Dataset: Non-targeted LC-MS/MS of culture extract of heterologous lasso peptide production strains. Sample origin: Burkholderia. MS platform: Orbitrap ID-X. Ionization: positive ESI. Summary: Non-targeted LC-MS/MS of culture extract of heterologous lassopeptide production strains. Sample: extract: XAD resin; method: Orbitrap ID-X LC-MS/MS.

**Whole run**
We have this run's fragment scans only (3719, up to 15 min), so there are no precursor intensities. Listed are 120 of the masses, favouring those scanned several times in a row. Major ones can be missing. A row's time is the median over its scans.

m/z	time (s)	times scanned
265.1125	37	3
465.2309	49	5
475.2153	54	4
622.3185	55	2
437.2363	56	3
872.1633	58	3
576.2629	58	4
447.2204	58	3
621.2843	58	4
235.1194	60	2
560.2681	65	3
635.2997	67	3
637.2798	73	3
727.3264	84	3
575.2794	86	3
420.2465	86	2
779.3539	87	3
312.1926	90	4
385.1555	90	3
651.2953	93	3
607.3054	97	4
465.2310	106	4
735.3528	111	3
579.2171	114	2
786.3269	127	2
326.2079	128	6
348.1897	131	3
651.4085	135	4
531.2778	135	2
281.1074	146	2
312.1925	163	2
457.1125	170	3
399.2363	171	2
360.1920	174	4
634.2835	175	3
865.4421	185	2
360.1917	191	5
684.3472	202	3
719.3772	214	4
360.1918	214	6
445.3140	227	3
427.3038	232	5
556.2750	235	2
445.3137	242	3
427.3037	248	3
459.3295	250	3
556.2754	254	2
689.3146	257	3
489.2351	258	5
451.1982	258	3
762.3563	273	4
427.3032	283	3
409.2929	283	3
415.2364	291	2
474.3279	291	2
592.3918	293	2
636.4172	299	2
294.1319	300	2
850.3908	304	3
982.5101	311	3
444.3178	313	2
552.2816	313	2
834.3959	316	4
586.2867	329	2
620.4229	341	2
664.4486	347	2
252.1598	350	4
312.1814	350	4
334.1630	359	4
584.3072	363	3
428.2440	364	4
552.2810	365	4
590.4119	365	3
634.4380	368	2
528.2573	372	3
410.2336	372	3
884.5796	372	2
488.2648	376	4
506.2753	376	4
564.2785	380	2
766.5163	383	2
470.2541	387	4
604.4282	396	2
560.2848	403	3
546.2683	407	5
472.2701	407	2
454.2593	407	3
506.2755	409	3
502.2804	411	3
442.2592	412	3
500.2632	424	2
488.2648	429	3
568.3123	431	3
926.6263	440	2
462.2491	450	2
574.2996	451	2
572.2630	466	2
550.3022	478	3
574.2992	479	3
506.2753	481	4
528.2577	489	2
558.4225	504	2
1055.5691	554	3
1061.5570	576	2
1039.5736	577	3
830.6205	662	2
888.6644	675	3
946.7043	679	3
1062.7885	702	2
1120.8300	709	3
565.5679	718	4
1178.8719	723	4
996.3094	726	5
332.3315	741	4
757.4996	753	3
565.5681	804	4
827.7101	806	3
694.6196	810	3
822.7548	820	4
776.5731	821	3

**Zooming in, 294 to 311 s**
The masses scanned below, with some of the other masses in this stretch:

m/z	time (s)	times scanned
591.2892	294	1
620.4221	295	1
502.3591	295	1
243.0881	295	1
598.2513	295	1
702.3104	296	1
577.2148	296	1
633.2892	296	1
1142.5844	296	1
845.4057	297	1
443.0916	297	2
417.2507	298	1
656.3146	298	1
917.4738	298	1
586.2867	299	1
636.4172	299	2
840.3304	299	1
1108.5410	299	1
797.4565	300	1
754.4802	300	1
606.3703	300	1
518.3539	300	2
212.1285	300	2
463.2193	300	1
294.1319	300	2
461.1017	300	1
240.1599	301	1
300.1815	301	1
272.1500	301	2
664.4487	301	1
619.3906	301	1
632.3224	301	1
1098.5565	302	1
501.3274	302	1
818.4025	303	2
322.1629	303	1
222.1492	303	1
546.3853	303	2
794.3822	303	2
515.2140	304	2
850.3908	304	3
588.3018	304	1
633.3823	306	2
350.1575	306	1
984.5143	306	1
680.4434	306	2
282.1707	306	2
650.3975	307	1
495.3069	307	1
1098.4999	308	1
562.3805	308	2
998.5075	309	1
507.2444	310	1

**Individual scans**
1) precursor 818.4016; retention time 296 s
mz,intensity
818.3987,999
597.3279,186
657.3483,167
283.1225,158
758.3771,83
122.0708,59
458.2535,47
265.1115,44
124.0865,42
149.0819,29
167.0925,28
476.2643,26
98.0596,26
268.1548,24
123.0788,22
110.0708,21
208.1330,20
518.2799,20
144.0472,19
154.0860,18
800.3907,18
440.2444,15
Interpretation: Neutral losses: C2H4O2 to 758.3771. Fragments with one fitting formula: 124.0865 C6H10N3+, 122.0708 C6H8N3+, 110.0708 C5H8N3+. No confident formula. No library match.

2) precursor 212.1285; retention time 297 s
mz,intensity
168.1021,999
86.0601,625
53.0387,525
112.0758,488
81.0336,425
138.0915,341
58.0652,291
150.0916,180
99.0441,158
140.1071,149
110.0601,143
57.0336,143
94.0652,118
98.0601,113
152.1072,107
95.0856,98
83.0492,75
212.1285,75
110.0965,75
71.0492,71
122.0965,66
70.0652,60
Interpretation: The ion is C11H18NO3+.
Peak assignments:
- 212.1285 C11H18NO3+ (precursor)
- 168.1021 C9H14NO2+
- 152.1072 C9H14NO+
- 150.0916 C9H12NO+
- 140.1071 C8H14NO+
- 138.0915 C8H12NO+
- 122.0965 C8H12N+
- 112.0758 C6H10NO+
- 110.0965 C7H12N+
- 110.0601 C6H8NO+
- 99.0441 C5H7O2+
- 98.0601 C5H8NO+
- 95.0856 C7H11+
- 94.0652 C6H8N+
- 86.0601 C4H8NO+
- 83.0492 C5H7O+
- 81.0336 C5H5O+
- 71.0492 C4H7O+
- 70.0652 C4H8N+
- 58.0652 C3H8N+
- 57.0336 C3H5O+
- 53.0387 C4H5+

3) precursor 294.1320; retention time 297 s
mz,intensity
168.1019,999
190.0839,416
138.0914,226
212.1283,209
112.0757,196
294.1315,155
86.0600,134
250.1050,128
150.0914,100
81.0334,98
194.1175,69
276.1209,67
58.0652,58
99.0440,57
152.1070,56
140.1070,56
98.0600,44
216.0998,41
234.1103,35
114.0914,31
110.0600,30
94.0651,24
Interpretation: The ion is C13H21NNaO5+. This ion alone may not settle the call.
Peak assignments:
- 294.1315 C13H21NNaO5+ (precursor)
- 276.1209 C13H19NNaO4+
- 250.1050 C11H17NNaO4+
- 216.0998 C11H15NNaO2+
- 212.1283 C11H18NO3+
- 194.1175 C11H16NO2+
- 190.0839 C9H13NNaO2+
- 168.1019 C9H14NO2+
- 152.1070 C9H14NO+
- 150.0914 C9H12NO+
- 140.1070 C8H14NO+
- 138.0914 C8H12NO+
- 112.0757 C6H10NO+
- 99.0440 C5H7O2+
- 98.0600 C5H8NO+
- 86.0600 C4H8NO+
- 81.0334 C5H5O+
- 58.0652 C3H8N+

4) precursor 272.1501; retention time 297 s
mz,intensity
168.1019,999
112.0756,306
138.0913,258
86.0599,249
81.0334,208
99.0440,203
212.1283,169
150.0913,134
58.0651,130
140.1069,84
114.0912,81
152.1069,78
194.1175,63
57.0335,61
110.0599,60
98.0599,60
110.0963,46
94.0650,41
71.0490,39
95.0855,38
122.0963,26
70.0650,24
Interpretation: The ion is C13H22NO5+.
Peak assignments:
- 212.1283 C11H18NO3+
- 194.1175 C11H16NO2+
- 168.1019 C9H14NO2+
- 152.1069 C9H14NO+
- 150.0913 C9H12NO+
- 140.1069 C8H14NO+
- 138.0913 C8H12NO+
- 114.0912 C6H12NO+
- 112.0756 C6H10NO+
- 110.0963 C7H12N+
- 110.0599 C6H8NO+
- 99.0440 C5H7O2+
- 98.0599 C5H8NO+
- 94.0650 C6H8N+
- 86.0599 C4H8NO+
- 81.0334 C5H5O+
- 58.0651 C3H8N+
- 57.0335 C3H5O+

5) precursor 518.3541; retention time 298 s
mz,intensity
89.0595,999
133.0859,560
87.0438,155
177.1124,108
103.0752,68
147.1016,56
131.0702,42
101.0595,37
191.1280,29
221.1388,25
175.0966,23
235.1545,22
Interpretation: C23H52NO11+; most likely C23H48O11 as [M+NH4]+. No structure assigned. Likely class: Organooxygen compounds.
Peak assignments:
- 177.1124 C8H17O4+
- 147.1016 C7H15O3+
- 131.0702 C6H11O3+
- 103.0752 C5H11O2+
- 89.0595 C4H9O2+
- 87.0438 C4H7O2+

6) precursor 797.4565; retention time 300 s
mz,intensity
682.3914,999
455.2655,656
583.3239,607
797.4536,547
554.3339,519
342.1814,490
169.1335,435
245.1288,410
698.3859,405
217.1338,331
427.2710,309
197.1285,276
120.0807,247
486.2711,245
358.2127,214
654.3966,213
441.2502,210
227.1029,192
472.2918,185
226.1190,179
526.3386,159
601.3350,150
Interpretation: C40H61N8O9+; most likely C40H60N8O9 as [M+H]+. No structure assigned.
Peak assignments:
- 797.4536 C40H61N8O9+ (precursor)
- 698.3859 C35H52N7O8+
- 682.3914 C35H52N7O7+
- 654.3966 C34H52N7O6+
- 583.3239 C30H43N6O6+
- 358.2127 C20H28N3O3+
- 342.1814 C19H24N3O3+
- 245.1288 C14H17N2O2+
- 227.1029 C10H15N2O4+
- 226.1190 C10H16N3O3+
- 217.1338 C13H17N2O+
- 197.1285 C10H17N2O2+
- 169.1335 C9H17N2O+
- 120.0807 C8H10N+
Ranked candidates for C40H60N8O9 [M+H]+:
- CC(C)CC(NC(=O)C(Cc1ccccc1)NC(=O)C1CCCN1C(=O)C1CCCN1C(=O)C(N)C(C)C)C(=O)NC(CCC(N)=O)C(=O)N1CCCC1C(=O)O, p=0.12
- other, p=0.88

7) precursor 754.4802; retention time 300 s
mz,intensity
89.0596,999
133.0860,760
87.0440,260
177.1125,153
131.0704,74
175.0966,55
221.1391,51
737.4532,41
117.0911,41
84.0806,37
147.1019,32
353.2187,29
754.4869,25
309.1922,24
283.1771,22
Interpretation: [M+NH4]+ of C33H68O17; a weak lead is OCCCOCCOCCOCCOCCOCCOCCOCCOCCOCCOCCOCCOCCOCCOCCOCCO or something close to it.
Peak assignments:
- 754.4869 C33H72NO17+ (precursor)
- 737.4532 C33H69O17+
- 221.1391 C10H21O5+
- 177.1125 C8H17O4+
- 175.0966 C8H15O4+
- 131.0704 C6H11O3+
- 117.0911 C6H13O2+
- 89.0596 C4H9O2+
- 87.0440 C4H7O2+

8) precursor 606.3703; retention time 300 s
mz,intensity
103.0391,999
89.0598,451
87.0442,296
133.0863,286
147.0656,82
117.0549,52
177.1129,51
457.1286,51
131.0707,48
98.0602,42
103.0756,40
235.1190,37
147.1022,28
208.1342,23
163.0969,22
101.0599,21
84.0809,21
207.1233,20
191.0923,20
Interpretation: C26H56NO14+; most likely C26H52O14 as [M+NH4]+. No structure assigned.
Peak assignments:
- 177.1129 C8H17O4+
- 147.0656 C6H11O4+
- 131.0707 C6H11O3+
- 117.0549 C5H9O3+
- 103.0391 C4H7O3+
- 89.0598 C4H9O2+
- 87.0442 C4H7O2+
Ranked candidates for C26H52O14 [M+NH4]+:
- CCOC(=O)COCCOCCOCCOCCOCCOCCOCCOCCOCCOCCOCCO (in silico), p=0.11
- COC(=O)CCOCCOCCOCCOCCOCCOCCOCCOCCOCCOCCOCCO, p=0.06
- other, p=0.83

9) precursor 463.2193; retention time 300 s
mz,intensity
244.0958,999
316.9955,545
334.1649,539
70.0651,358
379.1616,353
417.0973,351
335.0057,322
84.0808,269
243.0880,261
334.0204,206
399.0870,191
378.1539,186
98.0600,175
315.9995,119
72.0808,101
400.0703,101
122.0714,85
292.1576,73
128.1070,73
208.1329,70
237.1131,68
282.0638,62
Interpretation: Ion formula probably C22H31N4O7+. The call may need more than this one scan.
Peak assignments:
- 379.1616 C17H23N4O6+
- 378.1539 C19H24NO7+
- 334.1649 C18H24NO5+
- 244.0958 C12H12N4O2+•
- 243.0880 C12H11N4O2+
- 208.1329 C12H18NO2+
- 128.1070 C7H14NO+
- 122.0714 C6H8N3+
- 98.0600 C5H8NO+
- 84.0808 C5H10N+
- 72.0808 C4H10N+
- 70.0651 C4H8N+
Ranked candidates for C22H30N4O7 [M+H]+:
- CCC(C)C1NC(=O)C(CC(=O)O)NC(=O)C(CO)NC(=O)C(Cc2ccccc2)NC1=O (in silico), p=0.06
- CCC(C)C1NC(=O)C(Cc2ccccc2)NC(=O)C(CO)NC(=O)C(CC(=O)O)NC1=O (in silico), p=0.05
- other, p=0.89

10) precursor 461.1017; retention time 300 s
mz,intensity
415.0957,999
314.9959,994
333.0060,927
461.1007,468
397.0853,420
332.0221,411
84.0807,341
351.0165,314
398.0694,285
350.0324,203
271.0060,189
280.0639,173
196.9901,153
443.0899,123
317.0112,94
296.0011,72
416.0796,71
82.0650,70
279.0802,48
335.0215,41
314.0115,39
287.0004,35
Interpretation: Neutral losses: H2O to 443.0899, CH2O2 to 415.0957, CH2O2 + H2O to 397.0853. Ranked ion formulas (unconfirmed): C21H21N2O8S+ 0.63. If right, neutral C21H20N2O8S, [M+H]+. Assuming C21H21N2O8S+: fragment formulas: 443.0899 C21H19N2O7S+, 416.0796 C20H18NO7S+, 415.0957 C20H19N2O6S+, 398.0694 C20H16NO6S+, 397.0853 C20H17N2O5S+, 351.0165 C15H11O8S+, 350.0324 C15H12NO7S+, 335.0215 C15H11O7S+, 333.0060 C15H9O7S+, 332.0221 C15H10NO6S+, 317.0112 C15H9O6S+, 280.0639 C13H14NO4S+, 279.0802 C13H15N2O3S+, 196.9901 C8H5O4S+, 84.0807 C5H10N+, 82.0650 C5H8N+. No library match.

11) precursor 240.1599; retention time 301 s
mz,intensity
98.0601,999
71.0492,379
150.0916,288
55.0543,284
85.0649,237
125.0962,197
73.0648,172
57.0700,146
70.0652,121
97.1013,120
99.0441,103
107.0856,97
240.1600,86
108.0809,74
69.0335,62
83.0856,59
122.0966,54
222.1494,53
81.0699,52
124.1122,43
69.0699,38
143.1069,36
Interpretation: The ion is C13H22NO3+.
Peak assignments:
- 240.1600 C13H22NO3+ (precursor)
- 222.1494 C13H20NO2+
- 150.0916 C9H12NO+
- 125.0962 C8H13O+
- 124.1122 C8H14N+
- 122.0966 C8H12N+
- 108.0809 C7H10N+
- 107.0856 C8H11+
- 99.0441 C5H7O2+
- 98.0601 C5H8NO+
- 97.1013 C7H13+
- 85.0649 C5H9O+
- 83.0856 C6H11+
- 81.0699 C6H9+
- 73.0648 C4H9O+
- 71.0492 C4H7O+
- 70.0652 C4H8N+
- 69.0335 C4H5O+
- 57.0700 C4H9+
- 55.0543 C4H7+

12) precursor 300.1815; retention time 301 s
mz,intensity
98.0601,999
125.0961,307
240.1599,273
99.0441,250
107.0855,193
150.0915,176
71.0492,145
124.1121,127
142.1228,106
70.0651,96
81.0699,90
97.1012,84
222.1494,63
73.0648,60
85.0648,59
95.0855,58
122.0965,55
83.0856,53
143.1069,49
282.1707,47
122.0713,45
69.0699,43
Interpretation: The ion is C15H26NO5+.
Peak assignments:
- 282.1707 C15H24NO4+
- 240.1599 C13H22NO3+
- 222.1494 C13H20NO2+
- 150.0915 C9H12NO+
- 143.1069 C8H15O2+
- 142.1228 C8H16NO+
- 125.0961 C8H13O+
- 124.1121 C8H14N+
- 122.0965 C8H12N+
- 107.0855 C8H11+
- 99.0441 C5H7O2+
- 98.0601 C5H8NO+
- 97.1012 C7H13+
- 95.0855 C7H11+
- 85.0648 C5H9O+
- 83.0856 C6H11+
- 81.0699 C6H9+
- 73.0648 C4H9O+
- 71.0492 C4H7O+
- 70.0651 C4H8N+
- 69.0699 C5H9+

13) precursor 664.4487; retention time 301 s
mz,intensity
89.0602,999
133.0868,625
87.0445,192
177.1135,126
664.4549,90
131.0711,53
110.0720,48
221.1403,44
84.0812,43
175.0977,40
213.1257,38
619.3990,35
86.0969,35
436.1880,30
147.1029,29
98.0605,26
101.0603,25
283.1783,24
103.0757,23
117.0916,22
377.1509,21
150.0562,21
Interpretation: C30H66NO14+; most likely C30H62O14 as [M+NH4]+. No structure assigned. Likely class: Organooxygen compounds.
Peak assignments:
- 664.4549 C30H66NO14+ (precursor)
- 131.0711 C6H11O3+
- 89.0602 C4H9O2+
- 87.0445 C4H7O2+

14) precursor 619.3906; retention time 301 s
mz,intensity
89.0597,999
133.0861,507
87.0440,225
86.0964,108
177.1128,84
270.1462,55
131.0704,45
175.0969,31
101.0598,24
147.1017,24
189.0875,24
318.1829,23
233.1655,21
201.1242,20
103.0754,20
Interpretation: Fragments with one fitting formula: 89.0597 C4H9O2+, 87.0440 C4H7O2+, 86.0964 C5H12N+. Often a marker: 89.0597 (polyethylene glycol unit); isomers are possible. No confident formula. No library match.

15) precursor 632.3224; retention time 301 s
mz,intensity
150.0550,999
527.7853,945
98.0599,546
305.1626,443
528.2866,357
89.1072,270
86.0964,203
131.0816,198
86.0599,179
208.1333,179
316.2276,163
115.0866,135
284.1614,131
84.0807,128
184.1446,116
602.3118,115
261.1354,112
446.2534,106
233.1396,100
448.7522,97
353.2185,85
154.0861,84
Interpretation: Neutral losses: CH2O to 602.3118. Fragments with one fitting formula: 131.0816 C5H11N2O2+, 115.0866 C5H11N2O+, 98.0599 C5H8NO+, 89.1072 C4H13N2+, 86.0964 C5H12N+, 86.0599 C4H8NO+, 84.0807 C5H10N+. Often a marker: 86.0964 (leucine or isoleucine immonium); isomers are possible. No confident formula. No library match.

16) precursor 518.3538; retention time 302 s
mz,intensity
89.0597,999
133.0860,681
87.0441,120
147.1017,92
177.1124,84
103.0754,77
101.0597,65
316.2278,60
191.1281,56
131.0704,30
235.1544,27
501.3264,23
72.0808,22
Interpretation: C23H52NO11+; most likely C23H48O11 as [M+NH4]+. No structure assigned. Likely class: Organooxygen compounds.
Peak assignments:
- 191.1281 C9H19O4+
- 177.1124 C8H17O4+
- 147.1017 C7H15O3+
- 103.0754 C5H11O2+
- 101.0597 C5H9O2+
- 89.0597 C4H9O2+
- 87.0441 C4H7O2+

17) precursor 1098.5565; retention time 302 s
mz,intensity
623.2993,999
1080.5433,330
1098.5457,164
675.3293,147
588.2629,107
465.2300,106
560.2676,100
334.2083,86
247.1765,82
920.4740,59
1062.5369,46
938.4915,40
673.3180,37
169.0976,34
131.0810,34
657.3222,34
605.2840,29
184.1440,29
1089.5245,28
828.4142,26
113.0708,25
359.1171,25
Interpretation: Ion formula probably C50H81KN11O14+. This ion alone may not settle the call.
Peak assignments:
- 1062.5369 C50H77KN11O12+
- 247.1765 C10H23N4O3+

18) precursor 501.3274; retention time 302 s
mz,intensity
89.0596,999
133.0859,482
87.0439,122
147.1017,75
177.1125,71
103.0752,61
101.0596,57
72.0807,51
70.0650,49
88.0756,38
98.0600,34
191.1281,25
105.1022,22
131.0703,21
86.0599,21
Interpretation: Appears at about the same time as scan 5, and the two masses fit one molecule, C23H48O11, as [M+NH4]+ there and [M+H]+ here. The ion is then C23H49O11+.
Peak assignments:
- 177.1125 C8H17O4+
- 147.1017 C7H15O3+
- 103.0752 C5H11O2+
- 101.0596 C5H9O2+
- 89.0596 C4H9O2+
- 87.0439 C4H7O2+

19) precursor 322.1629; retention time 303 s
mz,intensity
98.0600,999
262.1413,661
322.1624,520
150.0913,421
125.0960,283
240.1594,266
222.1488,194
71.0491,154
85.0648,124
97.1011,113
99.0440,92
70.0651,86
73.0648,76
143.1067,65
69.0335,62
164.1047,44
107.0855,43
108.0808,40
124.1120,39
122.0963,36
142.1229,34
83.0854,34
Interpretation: The ion is C15H25NNaO5+. This ion alone may not settle the call.
Peak assignments:
- 322.1624 C15H25NNaO5+ (precursor)
- 262.1413 C13H21NNaO3+
- 240.1594 C13H22NO3+
- 222.1488 C13H20NO2+
- 164.1047 C8H15NNaO+
- 150.0913 C9H12NO+
- 143.1067 C8H15O2+
- 125.0960 C8H13O+
- 107.0855 C8H11+
- 99.0440 C5H7O2+
- 98.0600 C5H8NO+
- 97.1011 C7H13+
- 85.0648 C5H9O+
- 73.0648 C4H9O+
- 71.0491 C4H7O+
- 70.0651 C4H8N+
- 69.0335 C4H5O+

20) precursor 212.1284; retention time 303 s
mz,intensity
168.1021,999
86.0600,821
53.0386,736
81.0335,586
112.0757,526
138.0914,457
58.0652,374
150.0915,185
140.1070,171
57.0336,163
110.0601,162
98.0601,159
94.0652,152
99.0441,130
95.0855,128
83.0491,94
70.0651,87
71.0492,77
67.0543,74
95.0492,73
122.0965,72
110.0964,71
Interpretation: C11H18NO3+; most likely C11H17NO3 as [M+H]+. No structure assigned.
Peak assignments:
- 168.1021 C9H14NO2+
- 150.0915 C9H12NO+
- 140.1070 C8H14NO+
- 138.0914 C8H12NO+
- 122.0965 C8H12N+
- 112.0757 C6H10NO+
- 110.0964 C7H12N+
- 110.0601 C6H8NO+
- 99.0441 C5H7O2+
- 98.0601 C5H8NO+
- 95.0855 C7H11+
- 95.0492 C6H7O+
- 94.0652 C6H8N+
- 86.0600 C4H8NO+
- 83.0491 C5H7O+
- 81.0335 C5H5O+
- 71.0492 C4H7O+
- 70.0651 C4H8N+
- 67.0543 C5H7+
- 58.0652 C3H8N+
- 57.0336 C3H5O+
- 53.0386 C4H5+

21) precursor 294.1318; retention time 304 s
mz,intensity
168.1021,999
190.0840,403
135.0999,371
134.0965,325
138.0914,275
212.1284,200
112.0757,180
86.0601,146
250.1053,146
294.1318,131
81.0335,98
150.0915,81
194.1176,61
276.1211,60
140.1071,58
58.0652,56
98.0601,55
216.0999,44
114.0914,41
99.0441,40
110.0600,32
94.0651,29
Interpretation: The ion is C13H21NNaO5+. This ion alone may not settle the call.
Peak assignments:
- 294.1318 C13H21NNaO5+ (precursor)
- 276.1211 C13H19NNaO4+
- 250.1053 C11H17NNaO4+
- 216.0999 C11H15NNaO2+
- 212.1284 C11H18NO3+
- 194.1176 C11H16NO2+
- 190.0840 C9H13NNaO2+
- 168.1021 C9H14NO2+
- 150.0915 C9H12NO+
- 140.1071 C8H14NO+
- 138.0914 C8H12NO+
- 134.0965 C9H12N+
- 114.0914 C6H12NO+
- 112.0757 C6H10NO+
- 98.0601 C5H8NO+
- 86.0601 C4H8NO+
- 81.0335 C5H5O+
- 58.0652 C3H8N+

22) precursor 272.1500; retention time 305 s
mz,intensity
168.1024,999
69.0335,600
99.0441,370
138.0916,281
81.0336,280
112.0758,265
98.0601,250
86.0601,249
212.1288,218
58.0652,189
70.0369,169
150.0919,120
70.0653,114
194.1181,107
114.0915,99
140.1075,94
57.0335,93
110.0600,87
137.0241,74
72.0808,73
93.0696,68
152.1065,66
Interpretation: The ion is C13H22NO5+.
Peak assignments:
- 212.1288 C11H18NO3+
- 194.1181 C11H16NO2+
- 168.1024 C9H14NO2+
- 152.1065 C9H14NO+
- 150.0919 C9H12NO+
- 140.1075 C8H14NO+
- 138.0916 C8H12NO+
- 137.0241 C7H5O3+
- 114.0915 C6H12NO+
- 112.0758 C6H10NO+
- 110.0600 C6H8NO+
- 99.0441 C5H7O2+
- 98.0601 C5H8NO+
- 93.0696 C7H9+
- 86.0601 C4H8NO+
- 81.0336 C5H5O+
- 72.0808 C4H10N+
- 70.0653 C4H8N+
- 69.0335 C4H5O+
- 58.0652 C3H8N+
- 57.0335 C3H5O+

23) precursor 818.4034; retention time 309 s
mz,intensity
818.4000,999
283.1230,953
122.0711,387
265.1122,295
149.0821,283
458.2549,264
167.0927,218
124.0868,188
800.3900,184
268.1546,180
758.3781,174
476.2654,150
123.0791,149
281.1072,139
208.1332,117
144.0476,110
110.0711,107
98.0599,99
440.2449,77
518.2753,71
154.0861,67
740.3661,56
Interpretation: Neutral losses: H2O to 800.3900. Fragments with one fitting formula: 167.0927 C7H11N4O+, 154.0861 C8H12NO2+, 149.0821 C7H9N4+, 124.0868 C6H10N3+, 122.0711 C6H8N3+, 110.0711 C5H8N3+, 98.0599 C5H8NO+. No confident formula. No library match.

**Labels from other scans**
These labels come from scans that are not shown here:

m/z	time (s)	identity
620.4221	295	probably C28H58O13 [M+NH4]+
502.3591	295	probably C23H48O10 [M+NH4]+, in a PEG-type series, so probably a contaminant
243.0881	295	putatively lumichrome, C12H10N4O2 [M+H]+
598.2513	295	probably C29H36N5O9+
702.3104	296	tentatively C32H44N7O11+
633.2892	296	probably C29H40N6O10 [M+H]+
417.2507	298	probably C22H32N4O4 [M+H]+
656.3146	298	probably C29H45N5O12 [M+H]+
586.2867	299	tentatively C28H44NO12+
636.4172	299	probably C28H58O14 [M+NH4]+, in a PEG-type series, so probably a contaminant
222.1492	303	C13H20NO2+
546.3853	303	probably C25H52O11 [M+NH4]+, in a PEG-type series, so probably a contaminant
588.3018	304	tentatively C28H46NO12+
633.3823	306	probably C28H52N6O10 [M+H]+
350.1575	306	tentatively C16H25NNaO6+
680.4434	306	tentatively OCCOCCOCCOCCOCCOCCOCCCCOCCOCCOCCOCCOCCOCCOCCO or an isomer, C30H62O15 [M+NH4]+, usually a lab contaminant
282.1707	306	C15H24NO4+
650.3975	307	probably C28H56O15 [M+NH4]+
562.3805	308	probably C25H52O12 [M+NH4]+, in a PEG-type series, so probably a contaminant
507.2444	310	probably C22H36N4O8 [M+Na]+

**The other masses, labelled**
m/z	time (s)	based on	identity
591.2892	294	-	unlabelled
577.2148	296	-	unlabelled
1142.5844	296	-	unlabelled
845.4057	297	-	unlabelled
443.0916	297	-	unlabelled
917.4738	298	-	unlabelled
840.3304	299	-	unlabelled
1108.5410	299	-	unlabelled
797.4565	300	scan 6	probably C40H60N8O9 [M+H]+
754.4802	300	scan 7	tentatively OCCCOCCOCCOCCOCCOCCOCCOCCOCCOCCOCCOCCOCCOCCOCCOCCO or an isomer, C33H68O17 [M+NH4]+, usually a lab contaminant
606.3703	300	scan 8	probably C26H52O14 [M+NH4]+
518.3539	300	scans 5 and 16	probably C23H48O11 [M+NH4]+, in a PEG-type series, so probably a contaminant
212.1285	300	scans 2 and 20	probably C11H17NO3 [M+H]+
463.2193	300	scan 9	tentatively C22H31N4O7+
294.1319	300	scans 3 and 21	probably C13H21NNaO5+
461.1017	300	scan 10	unlabelled
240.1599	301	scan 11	C13H22NO3+
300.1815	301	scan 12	C15H26NO5+
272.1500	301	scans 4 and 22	C13H22NO5+
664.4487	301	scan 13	probably C30H62O14 [M+NH4]+
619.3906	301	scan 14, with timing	probably [M+H]+ of the molecule that gives 636.4172 (C28H58O14), in a PEG-type series, so probably a contaminant
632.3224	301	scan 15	unlabelled
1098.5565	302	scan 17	tentatively C50H81KN11O14+
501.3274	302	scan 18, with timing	probably [M+H]+ of the molecule that gives 518.3539 (C23H48O11), in a PEG-type series, so probably a contaminant
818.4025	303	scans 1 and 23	unlabelled
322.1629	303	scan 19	probably C15H25NNaO5+
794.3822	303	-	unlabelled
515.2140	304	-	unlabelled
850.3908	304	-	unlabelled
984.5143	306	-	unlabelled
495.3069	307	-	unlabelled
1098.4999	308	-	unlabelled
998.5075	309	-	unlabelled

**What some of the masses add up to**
- At 299 s, 2 masses probably come from one molecule, C28H58O14, in a PEG-type series, so probably a contaminant: 636.4172 [M+NH4]+ and 619.3906 [M+H]+.
- At 300 s, 2 masses probably come from one molecule, C23H48O11, in a PEG-type series, so probably a contaminant: 518.3539 [M+NH4]+ and 501.3274 [M+H]+.